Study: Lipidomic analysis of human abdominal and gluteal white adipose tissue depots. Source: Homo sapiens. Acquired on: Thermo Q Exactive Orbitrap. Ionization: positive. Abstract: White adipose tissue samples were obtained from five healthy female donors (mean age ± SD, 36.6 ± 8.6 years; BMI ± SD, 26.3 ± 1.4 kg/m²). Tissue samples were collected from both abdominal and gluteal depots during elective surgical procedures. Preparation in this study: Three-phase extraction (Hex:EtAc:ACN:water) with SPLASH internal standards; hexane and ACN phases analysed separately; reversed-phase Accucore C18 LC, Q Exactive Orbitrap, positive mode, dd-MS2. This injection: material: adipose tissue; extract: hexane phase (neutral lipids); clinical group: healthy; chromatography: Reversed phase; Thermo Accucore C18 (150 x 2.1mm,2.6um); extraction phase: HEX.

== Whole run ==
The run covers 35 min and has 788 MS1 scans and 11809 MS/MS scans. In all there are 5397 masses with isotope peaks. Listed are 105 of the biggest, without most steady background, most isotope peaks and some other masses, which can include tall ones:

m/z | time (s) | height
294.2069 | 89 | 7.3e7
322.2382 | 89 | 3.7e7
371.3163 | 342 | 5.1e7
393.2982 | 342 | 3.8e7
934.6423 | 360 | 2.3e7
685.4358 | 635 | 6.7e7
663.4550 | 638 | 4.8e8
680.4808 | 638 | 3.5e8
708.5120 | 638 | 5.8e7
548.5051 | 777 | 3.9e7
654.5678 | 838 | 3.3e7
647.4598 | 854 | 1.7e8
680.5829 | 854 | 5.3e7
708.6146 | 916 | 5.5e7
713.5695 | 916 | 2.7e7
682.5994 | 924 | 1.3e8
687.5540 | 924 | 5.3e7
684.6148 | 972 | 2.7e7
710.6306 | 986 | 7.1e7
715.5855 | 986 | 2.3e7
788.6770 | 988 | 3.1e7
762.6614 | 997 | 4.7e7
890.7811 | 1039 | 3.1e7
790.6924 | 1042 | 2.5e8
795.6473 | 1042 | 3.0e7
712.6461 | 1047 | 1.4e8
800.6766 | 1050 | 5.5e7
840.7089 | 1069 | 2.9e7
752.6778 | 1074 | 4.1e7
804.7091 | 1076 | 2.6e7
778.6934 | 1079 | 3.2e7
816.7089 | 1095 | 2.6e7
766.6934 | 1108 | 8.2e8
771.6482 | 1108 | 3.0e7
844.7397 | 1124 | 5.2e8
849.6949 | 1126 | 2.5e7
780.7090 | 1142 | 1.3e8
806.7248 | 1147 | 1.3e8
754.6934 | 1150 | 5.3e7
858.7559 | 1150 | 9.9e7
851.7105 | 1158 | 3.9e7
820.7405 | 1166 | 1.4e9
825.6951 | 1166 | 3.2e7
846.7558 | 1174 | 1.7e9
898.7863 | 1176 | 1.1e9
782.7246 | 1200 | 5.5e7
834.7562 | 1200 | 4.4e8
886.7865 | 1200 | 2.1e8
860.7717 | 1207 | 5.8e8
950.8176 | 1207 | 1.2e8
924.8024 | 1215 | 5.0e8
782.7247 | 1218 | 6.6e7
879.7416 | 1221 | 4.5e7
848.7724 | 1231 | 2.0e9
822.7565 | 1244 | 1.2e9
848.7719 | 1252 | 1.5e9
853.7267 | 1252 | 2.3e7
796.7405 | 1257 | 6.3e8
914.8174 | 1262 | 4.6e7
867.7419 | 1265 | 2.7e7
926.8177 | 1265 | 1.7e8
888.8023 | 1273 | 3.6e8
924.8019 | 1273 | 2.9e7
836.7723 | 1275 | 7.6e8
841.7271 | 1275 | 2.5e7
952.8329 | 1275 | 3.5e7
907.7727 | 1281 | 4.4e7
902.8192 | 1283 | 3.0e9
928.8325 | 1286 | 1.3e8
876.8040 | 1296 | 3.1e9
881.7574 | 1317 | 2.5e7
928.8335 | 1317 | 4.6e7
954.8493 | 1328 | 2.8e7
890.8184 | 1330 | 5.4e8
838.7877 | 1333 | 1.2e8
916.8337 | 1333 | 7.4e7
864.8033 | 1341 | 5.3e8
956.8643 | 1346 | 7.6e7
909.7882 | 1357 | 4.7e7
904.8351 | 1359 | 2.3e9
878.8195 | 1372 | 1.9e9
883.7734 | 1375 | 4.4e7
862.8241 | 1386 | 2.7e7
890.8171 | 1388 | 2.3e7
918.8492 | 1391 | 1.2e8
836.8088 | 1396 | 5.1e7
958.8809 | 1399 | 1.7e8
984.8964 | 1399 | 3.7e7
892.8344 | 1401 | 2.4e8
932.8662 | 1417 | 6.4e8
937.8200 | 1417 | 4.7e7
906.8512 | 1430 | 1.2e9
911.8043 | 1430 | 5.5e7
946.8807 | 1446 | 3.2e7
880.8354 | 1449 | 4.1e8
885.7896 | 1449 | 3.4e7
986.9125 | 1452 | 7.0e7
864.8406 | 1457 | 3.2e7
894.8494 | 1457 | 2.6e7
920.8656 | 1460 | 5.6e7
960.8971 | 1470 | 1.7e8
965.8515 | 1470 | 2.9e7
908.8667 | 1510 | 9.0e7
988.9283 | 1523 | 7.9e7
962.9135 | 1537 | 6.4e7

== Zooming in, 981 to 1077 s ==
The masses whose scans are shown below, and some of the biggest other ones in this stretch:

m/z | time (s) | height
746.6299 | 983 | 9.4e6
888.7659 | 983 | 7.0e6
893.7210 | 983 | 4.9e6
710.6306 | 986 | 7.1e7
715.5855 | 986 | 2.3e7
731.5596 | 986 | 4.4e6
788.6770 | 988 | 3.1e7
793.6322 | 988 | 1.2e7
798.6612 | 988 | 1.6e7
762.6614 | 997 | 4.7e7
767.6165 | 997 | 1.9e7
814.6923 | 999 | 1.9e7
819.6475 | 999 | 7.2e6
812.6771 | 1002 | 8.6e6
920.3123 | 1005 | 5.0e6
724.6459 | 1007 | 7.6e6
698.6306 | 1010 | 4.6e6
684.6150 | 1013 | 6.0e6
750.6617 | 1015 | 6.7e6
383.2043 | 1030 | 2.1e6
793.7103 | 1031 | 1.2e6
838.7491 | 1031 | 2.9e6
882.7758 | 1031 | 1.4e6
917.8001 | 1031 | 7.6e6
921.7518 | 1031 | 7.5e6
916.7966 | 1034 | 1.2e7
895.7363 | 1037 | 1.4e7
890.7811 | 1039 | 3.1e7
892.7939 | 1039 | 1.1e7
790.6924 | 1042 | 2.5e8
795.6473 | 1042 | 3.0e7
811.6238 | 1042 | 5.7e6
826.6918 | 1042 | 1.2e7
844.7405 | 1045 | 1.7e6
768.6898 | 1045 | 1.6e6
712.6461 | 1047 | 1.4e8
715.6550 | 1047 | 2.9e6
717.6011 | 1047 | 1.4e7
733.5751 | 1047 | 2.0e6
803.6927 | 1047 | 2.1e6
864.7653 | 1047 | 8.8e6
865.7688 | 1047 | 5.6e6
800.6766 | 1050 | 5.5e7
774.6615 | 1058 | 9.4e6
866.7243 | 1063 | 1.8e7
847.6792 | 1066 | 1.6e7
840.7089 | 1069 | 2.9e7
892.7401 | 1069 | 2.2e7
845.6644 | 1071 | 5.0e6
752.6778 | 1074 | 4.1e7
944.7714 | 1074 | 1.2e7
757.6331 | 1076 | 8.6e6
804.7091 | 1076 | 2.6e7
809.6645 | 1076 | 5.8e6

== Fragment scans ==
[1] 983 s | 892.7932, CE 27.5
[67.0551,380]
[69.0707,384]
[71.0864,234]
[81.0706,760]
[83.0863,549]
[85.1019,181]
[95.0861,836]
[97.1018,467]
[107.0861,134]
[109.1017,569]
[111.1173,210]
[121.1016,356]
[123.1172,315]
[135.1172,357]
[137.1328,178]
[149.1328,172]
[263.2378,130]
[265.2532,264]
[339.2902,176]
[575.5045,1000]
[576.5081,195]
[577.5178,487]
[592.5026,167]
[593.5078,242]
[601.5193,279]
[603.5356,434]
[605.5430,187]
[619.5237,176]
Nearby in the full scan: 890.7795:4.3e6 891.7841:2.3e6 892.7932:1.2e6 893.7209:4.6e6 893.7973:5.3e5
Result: Tentative composition C55H106NO7+.
Peaks: 67.0551: C5H7+; 69.0707: C5H9+; 71.0864: C5H11+; 81.0706: C6H9+; 83.0863: C6H11+; 85.1019: C6H13+; 95.0861: C7H11+; 97.1018: C7H13+; 107.0861: C8H11+; 109.1017: C8H13+; 111.1173: C8H15+; 263.2378: C18H31O+; 265.2532: C18H33O+; 339.2902: C21H39O3+; 575.5045: C37H67O4+; 603.5356: C39H71O4+; 605.5430: C38H71NO4+•

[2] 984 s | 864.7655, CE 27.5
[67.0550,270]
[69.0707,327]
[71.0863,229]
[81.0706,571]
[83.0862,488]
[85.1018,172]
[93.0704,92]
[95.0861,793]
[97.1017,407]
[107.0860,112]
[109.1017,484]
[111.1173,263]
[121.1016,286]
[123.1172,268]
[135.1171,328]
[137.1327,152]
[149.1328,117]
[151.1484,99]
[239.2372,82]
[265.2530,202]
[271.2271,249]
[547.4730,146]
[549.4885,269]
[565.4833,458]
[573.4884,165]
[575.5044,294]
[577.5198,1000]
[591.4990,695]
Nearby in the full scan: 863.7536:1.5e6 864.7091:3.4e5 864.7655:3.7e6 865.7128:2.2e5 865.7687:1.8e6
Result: Ion formula C53H102NO7+; adduct and structure open. Likely class: Glycerolipids.
Peaks: 67.0550: C5H7+; 69.0707: C5H9+; 71.0863: C5H11+; 81.0706: C6H9+; 83.0862: C6H11+; 85.1018: C6H13+; 93.0704: C7H9+; 95.0861: C7H11+; 97.1017: C7H13+; 107.0860: C8H11+; 109.1017: C8H13+; 111.1173: C8H15+; 151.1484: C11H19+; 239.2372: C16H31O+; 547.4730: C35H63O4+; 549.4885: C35H65O4+; 575.5044: C37H67O4+

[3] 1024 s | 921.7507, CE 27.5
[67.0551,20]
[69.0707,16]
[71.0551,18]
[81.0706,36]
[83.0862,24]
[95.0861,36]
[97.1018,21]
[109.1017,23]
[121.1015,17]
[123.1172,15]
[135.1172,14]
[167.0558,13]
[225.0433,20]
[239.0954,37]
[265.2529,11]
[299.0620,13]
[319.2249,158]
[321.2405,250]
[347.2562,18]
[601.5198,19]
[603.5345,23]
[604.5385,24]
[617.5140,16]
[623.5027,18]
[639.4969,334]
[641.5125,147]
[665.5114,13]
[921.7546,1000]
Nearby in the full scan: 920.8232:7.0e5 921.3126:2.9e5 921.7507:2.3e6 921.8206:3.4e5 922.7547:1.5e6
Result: Tentative composition C57H102NaO7+.
Peaks: 67.0551: C5H7+; 69.0707: C5H9+; 81.0706: C6H9+; 83.0862: C6H11+; 95.0861: C7H11+; 97.1018: C7H13+; 109.1017: C8H13+; 319.2249: C18H32NaO3+; 321.2405: C18H34NaO3+; 347.2562: C20H36NaO3+; 601.5198: C37H70NaO4+; 603.5345: C37H72NaO4+; 617.5140: C37H70NaO5+; 623.5027: C39H68NaO4+; 639.4969: C39H68NaO5+; 641.5125: C39H70NaO5+; 921.7546: precursor

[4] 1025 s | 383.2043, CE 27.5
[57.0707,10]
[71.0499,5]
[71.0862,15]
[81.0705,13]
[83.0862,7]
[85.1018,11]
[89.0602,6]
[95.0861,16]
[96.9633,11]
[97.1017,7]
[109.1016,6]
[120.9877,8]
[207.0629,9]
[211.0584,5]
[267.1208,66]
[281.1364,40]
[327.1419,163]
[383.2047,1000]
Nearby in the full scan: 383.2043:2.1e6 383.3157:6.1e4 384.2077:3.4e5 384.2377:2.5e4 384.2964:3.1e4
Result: [M+Na]+ of C18H32O7, probably Tributyl citrate, CCCCOC(=O)CC(O)(CC(=O)OCCCC)C(=O)OCCCC. Likely class: Carboxylic acids and derivatives.
Possible structures for C18H32O7 [M+Na]+ (probability): Tributyl citrate, CCCCOC(=O)CC(O)(CC(=O)OCCCC)C(=O)OCCCC 0.87; tris(2-methylpropyl) 2-hydroxypropane-1,2,3-tricarboxylate, CC(C)COC(=O)CC(O)(CC(=O)OCC(C)C)C(=O)OCC(C)C 0.06; not listed 0.07
Peaks: 57.0707: C4H9+; 71.0862: C5H11+; 81.0705: C6H9+; 83.0862: C6H11+; 85.1018: C6H13+; 95.0861: C7H11+; 97.1017: C7H13+; 207.0629: C9H12NaO4+; 267.1208: C12H20NaO5+; 281.1364: C13H22NaO5+; 327.1419: C14H24NaO7+ loss of C4H8; 383.2047: precursor

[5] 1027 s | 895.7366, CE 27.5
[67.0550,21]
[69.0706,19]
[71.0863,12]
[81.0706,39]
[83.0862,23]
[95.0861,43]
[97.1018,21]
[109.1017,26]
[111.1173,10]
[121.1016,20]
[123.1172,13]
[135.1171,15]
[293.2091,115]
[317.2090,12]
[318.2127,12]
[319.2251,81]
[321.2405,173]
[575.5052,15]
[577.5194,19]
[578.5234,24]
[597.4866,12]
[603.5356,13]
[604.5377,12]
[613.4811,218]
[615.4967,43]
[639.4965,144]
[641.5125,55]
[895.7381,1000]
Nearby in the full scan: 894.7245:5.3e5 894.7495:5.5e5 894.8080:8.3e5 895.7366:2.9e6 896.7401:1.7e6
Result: Tentative composition C55H100NaO7+.
Peaks: 67.0550: C5H7+; 69.0706: C5H9+; 71.0863: C5H11+; 81.0706: C6H9+; 83.0862: C6H11+; 95.0861: C7H11+; 97.1018: C7H13+; 109.1017: C8H13+; 111.1173: C8H15+; 319.2251: C18H32NaO3+; 321.2405: C18H34NaO3+; 577.5194: C35H70NaO4+; 597.4866: C37H66NaO4+; 613.4811: C37H66NaO5+; 641.5125: C39H70NaO5+; 895.7381: precursor

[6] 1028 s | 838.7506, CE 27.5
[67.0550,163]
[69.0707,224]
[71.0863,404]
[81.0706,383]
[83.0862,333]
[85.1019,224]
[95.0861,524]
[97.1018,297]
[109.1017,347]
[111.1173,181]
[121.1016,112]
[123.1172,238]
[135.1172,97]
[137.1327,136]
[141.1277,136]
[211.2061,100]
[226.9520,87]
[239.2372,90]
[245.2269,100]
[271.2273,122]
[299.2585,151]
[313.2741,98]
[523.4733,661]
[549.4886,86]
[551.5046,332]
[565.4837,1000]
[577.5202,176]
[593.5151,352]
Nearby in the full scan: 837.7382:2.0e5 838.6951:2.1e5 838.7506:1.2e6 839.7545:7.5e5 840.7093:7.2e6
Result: Tentative composition C51H100NO7+.
Peaks: 67.0550: C5H7+; 69.0707: C5H9+; 71.0863: C5H11+; 81.0706: C6H9+; 83.0862: C6H11+; 85.1019: C6H13+; 95.0861: C7H11+; 97.1018: C7H13+; 109.1017: C8H13+; 111.1173: C8H15+; 141.1277: C9H17O+; 211.2061: C14H27O+; 239.2372: C16H31O+; 245.2269: C18H29+; 271.2273: C16H31O3+; 523.4733: C33H63O4+; 549.4886: C35H65O4+; 551.5046: C35H67O4+; 565.4837: C35H65O5+; 577.5202: C37H69O4+; 593.5151: C37H69O5+

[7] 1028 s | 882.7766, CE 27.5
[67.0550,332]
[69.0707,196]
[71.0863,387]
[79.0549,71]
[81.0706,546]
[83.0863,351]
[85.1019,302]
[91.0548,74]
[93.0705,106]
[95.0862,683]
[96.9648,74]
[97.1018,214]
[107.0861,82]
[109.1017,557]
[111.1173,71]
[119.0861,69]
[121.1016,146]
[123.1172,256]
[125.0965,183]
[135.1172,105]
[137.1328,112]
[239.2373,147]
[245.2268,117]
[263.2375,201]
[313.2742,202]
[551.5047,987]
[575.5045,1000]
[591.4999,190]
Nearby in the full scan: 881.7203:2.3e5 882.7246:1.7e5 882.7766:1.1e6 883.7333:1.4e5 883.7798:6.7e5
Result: Ion formula C53H104NO8+; adduct and structure open. Likely class: Glycerolipids.
Peaks: 67.0550: C5H7+; 69.0707: C5H9+; 71.0863: C5H11+; 79.0549: C6H7+; 81.0706: C6H9+; 83.0863: C6H11+; 85.1019: C6H13+; 91.0548: C7H7+; 93.0705: C7H9+; 95.0862: C7H11+; 97.1018: C7H13+; 107.0861: C8H11+; 109.1017: C8H13+; 111.1173: C8H15+; 119.0861: C9H11+; 125.0965: C8H13O+; 239.2373: C16H31O+; 245.2268: C18H29+; 263.2375: C18H31O+; 313.2742: C19H37O3+; 551.5047: C35H67O4+

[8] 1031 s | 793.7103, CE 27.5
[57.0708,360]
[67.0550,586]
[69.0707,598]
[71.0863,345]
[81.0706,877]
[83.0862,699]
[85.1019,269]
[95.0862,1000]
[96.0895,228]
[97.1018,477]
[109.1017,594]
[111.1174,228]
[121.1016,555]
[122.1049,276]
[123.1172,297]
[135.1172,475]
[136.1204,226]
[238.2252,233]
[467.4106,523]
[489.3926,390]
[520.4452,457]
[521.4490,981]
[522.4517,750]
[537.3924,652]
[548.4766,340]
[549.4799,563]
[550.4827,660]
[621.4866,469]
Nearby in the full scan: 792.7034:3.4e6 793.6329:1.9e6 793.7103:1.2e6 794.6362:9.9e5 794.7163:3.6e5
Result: Small ions: 111.1174 C8H15+, 109.1017 C8H13+, 97.1018 C7H13+, 95.0862 C7H11+, 85.1019 C6H13+, 83.0862 C6H11+, 81.0706 C6H9+, 71.0863 C5H11+, 69.0707 C5H9+, 67.0550 C5H7+, 57.0708 C4H9+. The spectrum may be mixed.

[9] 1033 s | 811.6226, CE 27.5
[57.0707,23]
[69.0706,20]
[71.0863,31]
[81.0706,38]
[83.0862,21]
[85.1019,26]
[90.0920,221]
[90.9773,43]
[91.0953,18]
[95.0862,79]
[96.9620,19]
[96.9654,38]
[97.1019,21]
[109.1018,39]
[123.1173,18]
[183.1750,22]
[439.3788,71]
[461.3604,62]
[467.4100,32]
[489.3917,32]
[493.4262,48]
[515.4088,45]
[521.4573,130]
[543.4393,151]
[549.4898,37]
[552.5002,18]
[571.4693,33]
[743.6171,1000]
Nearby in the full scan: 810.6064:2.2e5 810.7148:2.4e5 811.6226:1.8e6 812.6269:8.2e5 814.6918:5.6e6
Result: Ion formula C49H88KO6+; adduct and structure open. Another ion of the same compound would help confirm this.

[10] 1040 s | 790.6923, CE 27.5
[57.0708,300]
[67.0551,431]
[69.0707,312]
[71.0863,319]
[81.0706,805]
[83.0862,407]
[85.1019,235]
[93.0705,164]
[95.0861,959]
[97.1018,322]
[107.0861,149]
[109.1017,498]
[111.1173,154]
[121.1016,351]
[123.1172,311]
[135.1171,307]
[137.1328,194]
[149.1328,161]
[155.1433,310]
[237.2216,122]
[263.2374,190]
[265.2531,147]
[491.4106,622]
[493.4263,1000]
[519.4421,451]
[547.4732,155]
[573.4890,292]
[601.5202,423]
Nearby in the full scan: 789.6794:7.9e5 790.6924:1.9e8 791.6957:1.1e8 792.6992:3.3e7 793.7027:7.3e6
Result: Appears at about the same time as scan 9, and the two masses fit one molecule, C49H88O6, as [M+K]+ there and [M+NH4]+ here. triacylglycerol; TG 46:3; C49H88O6; [M+NH4]+. Only the total of carbons and double bonds is known.
Peaks: 57.0708: C4H9+; 67.0551: C5H7+; 69.0707: C5H9+; 71.0863: C5H11+; 81.0706: C6H9+; 83.0862: C6H11+; 85.1019: C6H13+; 93.0705: C7H9+; 95.0861: C7H11+; 97.1018: C7H13+; 107.0861: C8H11+; 109.1017: C8H13+; 111.1173: C8H15+; 155.1433: C10H19O+; 237.2216: C16H29O+; 263.2374: C18H31O+; 265.2531: C18H33O+; 491.4106: C31H55O4+; 493.4263: C31H57O4+; 519.4421: C33H59O4+; 547.4732: C35H63O4+; 573.4890: C37H65O4+; 601.5202: C39H69O4+

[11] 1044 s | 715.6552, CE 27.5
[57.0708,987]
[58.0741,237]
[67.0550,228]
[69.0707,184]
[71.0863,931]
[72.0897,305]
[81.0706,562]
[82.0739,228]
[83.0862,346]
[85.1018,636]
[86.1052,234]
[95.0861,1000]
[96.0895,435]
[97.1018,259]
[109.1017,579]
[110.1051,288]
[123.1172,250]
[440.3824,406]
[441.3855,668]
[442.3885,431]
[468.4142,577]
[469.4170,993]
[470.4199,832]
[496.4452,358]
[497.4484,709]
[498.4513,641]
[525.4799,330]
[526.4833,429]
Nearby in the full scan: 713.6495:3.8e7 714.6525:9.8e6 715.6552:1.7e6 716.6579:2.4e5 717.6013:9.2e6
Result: Small ions: 109.1017 C8H13+, 97.1018 C7H13+, 95.0861 C7H11+, 85.1018 C6H13+, 83.0862 C6H11+, 81.0706 C6H9+, 71.0863 C5H11+, 69.0707 C5H9+, 67.0550 C5H7+, 57.0708 C4H9+.

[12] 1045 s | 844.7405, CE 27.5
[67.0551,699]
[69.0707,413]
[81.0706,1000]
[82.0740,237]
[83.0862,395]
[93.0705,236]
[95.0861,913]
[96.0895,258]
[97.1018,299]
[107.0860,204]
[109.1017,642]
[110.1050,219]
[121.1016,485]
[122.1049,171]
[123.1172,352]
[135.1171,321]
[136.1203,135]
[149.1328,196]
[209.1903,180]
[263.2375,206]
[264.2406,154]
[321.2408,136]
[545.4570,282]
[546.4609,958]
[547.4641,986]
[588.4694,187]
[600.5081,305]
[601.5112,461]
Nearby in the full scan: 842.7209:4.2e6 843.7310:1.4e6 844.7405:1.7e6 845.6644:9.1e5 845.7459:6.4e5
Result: Tentative composition C53H98NO6+.
Peaks: 67.0551: C5H7+; 69.0707: C5H9+; 81.0706: C6H9+; 83.0862: C6H11+; 93.0705: C7H9+; 95.0861: C7H11+; 97.1018: C7H13+; 107.0860: C8H11+; 109.1017: C8H13+; 209.1903: C14H25O+; 263.2375: C18H31O+; 547.4641: C34H61NO4+•; 601.5112: C38H67NO4+•

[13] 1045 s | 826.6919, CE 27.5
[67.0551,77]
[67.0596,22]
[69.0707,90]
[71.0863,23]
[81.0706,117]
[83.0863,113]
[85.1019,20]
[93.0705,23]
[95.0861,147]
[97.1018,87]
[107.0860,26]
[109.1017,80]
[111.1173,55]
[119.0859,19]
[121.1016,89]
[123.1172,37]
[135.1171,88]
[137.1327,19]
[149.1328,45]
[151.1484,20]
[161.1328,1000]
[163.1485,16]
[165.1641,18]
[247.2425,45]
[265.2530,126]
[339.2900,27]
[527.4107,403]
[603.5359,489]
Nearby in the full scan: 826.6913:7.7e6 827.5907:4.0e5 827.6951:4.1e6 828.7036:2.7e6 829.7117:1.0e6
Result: Tentative composition C52H92NO6+.
Peaks: 67.0551: C5H7+; 69.0707: C5H9+; 81.0706: C6H9+; 83.0863: C6H11+; 95.0861: C7H11+; 97.1018: C7H13+; 109.1017: C8H13+; 111.1173: C8H15+; 161.1328: C12H17+; 247.2425: C18H31+; 265.2530: C18H33O+; 527.4107: C34H55O4+; 603.5359: C39H71O4+

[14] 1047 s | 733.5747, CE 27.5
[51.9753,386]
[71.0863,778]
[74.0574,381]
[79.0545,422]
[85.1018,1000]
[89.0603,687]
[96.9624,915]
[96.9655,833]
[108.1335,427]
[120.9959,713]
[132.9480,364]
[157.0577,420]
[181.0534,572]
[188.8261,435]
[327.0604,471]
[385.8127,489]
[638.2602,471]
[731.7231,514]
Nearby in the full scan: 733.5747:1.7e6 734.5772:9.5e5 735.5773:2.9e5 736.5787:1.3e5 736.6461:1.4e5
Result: Ion formula C43H82KO6+; adduct and structure open. Another ion of the same compound would help confirm this. Much of the strong signal is not assigned to this ion.

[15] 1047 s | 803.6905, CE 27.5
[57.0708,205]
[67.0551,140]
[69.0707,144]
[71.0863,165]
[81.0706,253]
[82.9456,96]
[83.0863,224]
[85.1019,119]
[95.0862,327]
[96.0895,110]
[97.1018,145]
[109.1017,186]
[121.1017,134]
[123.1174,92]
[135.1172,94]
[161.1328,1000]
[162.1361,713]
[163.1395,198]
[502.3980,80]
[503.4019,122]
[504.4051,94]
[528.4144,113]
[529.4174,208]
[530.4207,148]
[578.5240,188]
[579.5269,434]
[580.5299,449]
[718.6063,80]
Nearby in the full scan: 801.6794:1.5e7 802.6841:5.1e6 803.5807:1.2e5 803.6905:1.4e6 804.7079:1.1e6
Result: Small ions: 161.1328 C12H17+, 109.1017 C8H13+, 97.1018 C7H13+, 95.0862 C7H11+, 85.1019 C6H13+, 83.0863 C6H11+, 81.0706 C6H9+, 71.0863 C5H11+, 69.0707 C5H9+, 67.0551 C5H7+, 57.0708 C4H9+.

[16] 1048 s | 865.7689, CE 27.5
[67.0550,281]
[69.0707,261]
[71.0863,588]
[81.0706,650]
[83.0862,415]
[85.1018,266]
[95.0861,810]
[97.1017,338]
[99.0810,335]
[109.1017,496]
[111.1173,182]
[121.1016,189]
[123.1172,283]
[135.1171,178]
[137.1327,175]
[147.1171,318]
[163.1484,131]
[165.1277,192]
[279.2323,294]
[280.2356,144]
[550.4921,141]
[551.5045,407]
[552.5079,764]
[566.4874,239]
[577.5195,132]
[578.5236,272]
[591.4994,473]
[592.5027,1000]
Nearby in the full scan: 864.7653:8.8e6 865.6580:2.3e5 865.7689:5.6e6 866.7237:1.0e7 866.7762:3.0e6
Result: Tentative composition C53H102NO7+. Likely class: Glycerolipids. What was isolated is the M+1 isotope of that ion.

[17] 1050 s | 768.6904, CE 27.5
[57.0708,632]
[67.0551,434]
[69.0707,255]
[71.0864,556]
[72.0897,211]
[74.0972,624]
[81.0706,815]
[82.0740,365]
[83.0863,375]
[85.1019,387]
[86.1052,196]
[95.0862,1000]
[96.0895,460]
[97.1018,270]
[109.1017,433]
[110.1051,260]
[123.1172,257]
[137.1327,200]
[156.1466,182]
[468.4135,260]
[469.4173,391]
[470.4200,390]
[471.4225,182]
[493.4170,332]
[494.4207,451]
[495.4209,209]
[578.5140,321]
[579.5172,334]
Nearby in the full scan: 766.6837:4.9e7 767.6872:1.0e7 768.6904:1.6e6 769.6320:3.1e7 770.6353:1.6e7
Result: Small ions: 109.1017 C8H13+, 97.1018 C7H13+, 95.0862 C7H11+, 85.1019 C6H13+, 83.0863 C6H11+, 81.0706 C6H9+, 74.0972 C4H12N+, 71.0864 C5H11+, 69.0707 C5H9+, 67.0551 C5H7+, 57.0708 C4H9+.

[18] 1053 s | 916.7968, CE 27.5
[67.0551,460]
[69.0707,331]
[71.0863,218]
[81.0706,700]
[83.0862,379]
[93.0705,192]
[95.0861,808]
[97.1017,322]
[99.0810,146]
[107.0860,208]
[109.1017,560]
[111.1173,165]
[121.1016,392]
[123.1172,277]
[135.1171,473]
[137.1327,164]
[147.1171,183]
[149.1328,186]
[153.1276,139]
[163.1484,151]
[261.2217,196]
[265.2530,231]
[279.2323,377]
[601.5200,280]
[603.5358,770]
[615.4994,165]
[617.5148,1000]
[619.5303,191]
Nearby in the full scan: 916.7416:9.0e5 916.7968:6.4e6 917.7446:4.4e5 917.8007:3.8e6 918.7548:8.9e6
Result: Tentative composition C57H106NO7+.
Peaks: 67.0551: C5H7+; 69.0707: C5H9+; 71.0863: C5H11+; 81.0706: C6H9+; 83.0862: C6H11+; 93.0705: C7H9+; 95.0861: C7H11+; 97.1017: C7H13+; 99.0810: C6H11O+; 107.0860: C8H11+; 109.1017: C8H13+; 111.1173: C8H15+; 147.1171: C11H15+; 153.1276: C10H17O+; 163.1484: C12H19+; 261.2217: C18H29O+; 279.2323: C18H31O2+; 601.5200: C39H69O4+; 603.5358: C39H71O4+; 615.4994: C39H67O5+; 617.5148: C39H69O5+

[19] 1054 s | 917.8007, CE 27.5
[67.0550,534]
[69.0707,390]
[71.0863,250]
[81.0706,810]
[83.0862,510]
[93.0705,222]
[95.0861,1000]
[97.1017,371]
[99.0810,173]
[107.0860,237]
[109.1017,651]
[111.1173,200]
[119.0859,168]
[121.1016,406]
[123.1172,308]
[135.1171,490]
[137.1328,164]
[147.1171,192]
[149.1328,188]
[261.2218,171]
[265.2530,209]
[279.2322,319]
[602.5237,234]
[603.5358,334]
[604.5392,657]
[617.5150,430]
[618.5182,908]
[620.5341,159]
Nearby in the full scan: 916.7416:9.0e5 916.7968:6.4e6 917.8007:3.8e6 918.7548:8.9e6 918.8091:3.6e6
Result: Tentative composition C57H106NO7+.

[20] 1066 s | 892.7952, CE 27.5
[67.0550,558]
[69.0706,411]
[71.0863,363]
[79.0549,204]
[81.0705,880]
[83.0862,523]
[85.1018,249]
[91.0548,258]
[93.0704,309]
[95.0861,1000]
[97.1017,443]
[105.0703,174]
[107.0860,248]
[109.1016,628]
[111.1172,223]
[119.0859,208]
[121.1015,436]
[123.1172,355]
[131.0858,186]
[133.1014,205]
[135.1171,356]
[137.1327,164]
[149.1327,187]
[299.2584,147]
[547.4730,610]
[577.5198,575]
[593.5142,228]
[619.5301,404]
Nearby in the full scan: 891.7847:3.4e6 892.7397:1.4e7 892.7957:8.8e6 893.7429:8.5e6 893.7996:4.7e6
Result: Tentative composition C55H106NO7+. The spectrum may be mixed.
Peaks: 67.0550: C5H7+; 69.0706: C5H9+; 71.0863: C5H11+; 79.0549: C6H7+; 81.0705: C6H9+; 83.0862: C6H11+; 85.1018: C6H13+; 91.0548: C7H7+; 93.0704: C7H9+; 95.0861: C7H11+; 97.1017: C7H13+; 105.0703: C8H9+; 107.0860: C8H11+; 109.1016: C8H13+; 111.1172: C8H15+; 119.0859: C9H11+; 131.0858: C10H11+; 133.1014: C10H13+; 547.4730: C35H63O4+

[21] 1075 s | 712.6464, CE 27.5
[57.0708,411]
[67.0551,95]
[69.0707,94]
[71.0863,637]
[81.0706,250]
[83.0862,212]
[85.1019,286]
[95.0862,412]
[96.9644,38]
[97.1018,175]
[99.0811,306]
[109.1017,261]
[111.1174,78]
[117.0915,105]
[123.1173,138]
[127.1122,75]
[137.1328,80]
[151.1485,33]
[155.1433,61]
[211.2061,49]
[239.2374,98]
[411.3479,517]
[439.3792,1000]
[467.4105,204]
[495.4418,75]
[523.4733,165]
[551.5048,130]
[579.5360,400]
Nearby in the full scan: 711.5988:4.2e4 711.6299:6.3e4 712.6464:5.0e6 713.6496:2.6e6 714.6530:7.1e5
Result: This mass peaks at the same time as that of scan 14, and together they fit one molecule, C43H82O6, as [M+K]+ there and [M+NH4]+ here. Level 3: TG 40:0 | C43H82O6 | [M+NH4]+.
Peaks: 57.0708: C4H9+; 67.0551: C5H7+; 69.0707: C5H9+; 71.0863: C5H11+; 81.0706: C6H9+; 83.0862: C6H11+; 85.1019: C6H13+; 95.0862: C7H11+; 97.1018: C7H13+; 99.0811: C6H11O+; 109.1017: C8H13+; 111.1174: C8H15+; 117.0915: C6H13O2+; 127.1122: C8H15O+; 155.1433: C10H19O+; 211.2061: C14H27O+; 239.2374: C16H31O+; 411.3479: C25H47O4+; 439.3792: C27H51O4+; 467.4105: C29H55O4+; 495.4418: C31H59O4+; 523.4733: C33H63O4+; 551.5048: C35H67O4+; 579.5360: C37H71O4+

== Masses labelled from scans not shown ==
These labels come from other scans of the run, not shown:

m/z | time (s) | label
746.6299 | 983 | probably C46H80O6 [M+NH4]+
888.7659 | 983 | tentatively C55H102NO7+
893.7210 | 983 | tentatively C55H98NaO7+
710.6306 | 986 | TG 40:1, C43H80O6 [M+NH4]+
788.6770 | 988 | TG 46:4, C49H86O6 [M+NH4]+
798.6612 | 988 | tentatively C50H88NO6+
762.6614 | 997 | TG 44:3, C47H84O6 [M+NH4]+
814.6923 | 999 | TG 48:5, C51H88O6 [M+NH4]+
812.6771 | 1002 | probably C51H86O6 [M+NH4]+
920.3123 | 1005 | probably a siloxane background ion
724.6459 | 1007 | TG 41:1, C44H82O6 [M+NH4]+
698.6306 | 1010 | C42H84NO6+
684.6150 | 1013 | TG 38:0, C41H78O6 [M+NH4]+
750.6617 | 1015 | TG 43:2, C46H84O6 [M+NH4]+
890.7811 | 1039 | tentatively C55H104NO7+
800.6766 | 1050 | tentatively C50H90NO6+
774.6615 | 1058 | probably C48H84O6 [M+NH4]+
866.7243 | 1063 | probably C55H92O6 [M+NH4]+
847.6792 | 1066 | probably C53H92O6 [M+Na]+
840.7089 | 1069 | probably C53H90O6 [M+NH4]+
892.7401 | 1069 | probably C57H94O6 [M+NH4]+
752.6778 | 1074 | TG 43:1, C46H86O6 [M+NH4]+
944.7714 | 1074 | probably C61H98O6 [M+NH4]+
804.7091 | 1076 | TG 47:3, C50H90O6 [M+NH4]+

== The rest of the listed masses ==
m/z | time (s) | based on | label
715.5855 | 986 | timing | probably [M+Na]+ of the molecule that gives 710.6306 (TG 40:1)
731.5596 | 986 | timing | probably [M+K]+ of the molecule that gives 710.6306 (TG 40:1)
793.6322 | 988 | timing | probably [M+Na]+ of the molecule that gives 788.6770 (TG 46:4)
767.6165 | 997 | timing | probably [M+Na]+ of the molecule that gives 762.6614 (TG 44:3)
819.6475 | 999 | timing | probably [M+Na]+ of the molecule that gives 814.6923 (TG 48:5)
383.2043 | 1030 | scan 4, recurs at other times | likely Tributyl citrate, C18H32O7 [M+Na]+, usually a lab contaminant (perhaps background, or a peak's tail)
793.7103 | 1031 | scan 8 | unknown
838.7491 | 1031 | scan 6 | tentatively C51H100NO7+
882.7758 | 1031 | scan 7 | C53H104NO8+
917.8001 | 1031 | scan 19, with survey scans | probably an isotope peak of 916.7966
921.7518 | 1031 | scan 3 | tentatively C57H102NaO7+
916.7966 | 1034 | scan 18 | tentatively C57H106NO7+
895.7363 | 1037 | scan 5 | tentatively C55H100NaO7+
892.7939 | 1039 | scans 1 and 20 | tentatively C55H106NO7+
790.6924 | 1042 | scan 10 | TG 46:3, C49H88O6 [M+NH4]+
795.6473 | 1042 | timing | probably [M+Na]+ of the molecule that gives 790.6924 (TG 46:3)
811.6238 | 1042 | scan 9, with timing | probably [M+K]+ of the molecule that gives 790.6924 (TG 46:3)
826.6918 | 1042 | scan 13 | tentatively C52H92NO6+
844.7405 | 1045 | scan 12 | tentatively C53H98NO6+
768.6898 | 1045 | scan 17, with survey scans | probably an isotope peak of 764.6772
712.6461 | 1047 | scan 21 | TG 40:0, C43H82O6 [M+NH4]+
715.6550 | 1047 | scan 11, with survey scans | probably an isotope peak of 712.6461
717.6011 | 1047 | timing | probably [M+Na]+ of the molecule that gives 712.6461 (TG 40:0)
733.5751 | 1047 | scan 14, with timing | probably [M+K]+ of the molecule that gives 712.6461 (TG 40:0)
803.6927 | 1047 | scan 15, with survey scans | probably an isotope peak of 800.6766
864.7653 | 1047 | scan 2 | C53H102NO7+
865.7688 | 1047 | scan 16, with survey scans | probably an isotope peak of 864.7653
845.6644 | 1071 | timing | probably [M+Na]+ of the molecule that gives 840.7089 (C53H90O6)
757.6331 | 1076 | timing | probably [M+Na]+ of the molecule that gives 752.6778 (TG 43:1)
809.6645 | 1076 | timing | probably [M+Na]+ of the molecule that gives 804.7091 (TG 47:3)

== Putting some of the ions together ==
- At 986 s, 3 masses probably come from one molecule, TG 40:1 (C43H80O6): 710.6306 [M+NH4]+, 715.5855 [M+Na]+ and 731.5596 [M+K]+.
- At 988 s, 2 masses probably come from one molecule, TG 46:4 (C49H86O6): 788.6770 [M+NH4]+ and 793.6322 [M+Na]+.
- At 997 s, 2 masses probably come from one molecule, TG 44:3 (C47H84O6): 762.6614 [M+NH4]+ and 767.6165 [M+Na]+.
- At 999 s, 2 masses probably come from one molecule, TG 48:5 (C51H88O6): 814.6923 [M+NH4]+ and 819.6475 [M+Na]+.
- At 1042 s, 3 masses probably come from one molecule, TG 46:3 (C49H88O6): 790.6924 [M+NH4]+, 795.6473 [M+Na]+ and 811.6238 [M+K]+.
- At 1047 s, 3 masses probably come from one molecule, TG 40:0 (C43H82O6): 712.6461 [M+NH4]+, 717.6011 [M+Na]+ and 733.5751 [M+K]+.
- At 1069 s, 2 masses probably come from one molecule, C53H90O6: 840.7089 [M+NH4]+ and 845.6644 [M+Na]+.
- At 1074 s, 2 masses probably come from one molecule, TG 43:1 (C46H86O6): 752.6778 [M+NH4]+ and 757.6331 [M+Na]+.
- At 1076 s, 2 masses probably come from one molecule, TG 47:3 (C50H90O6): 804.7091 [M+NH4]+ and 809.6645 [M+Na]+.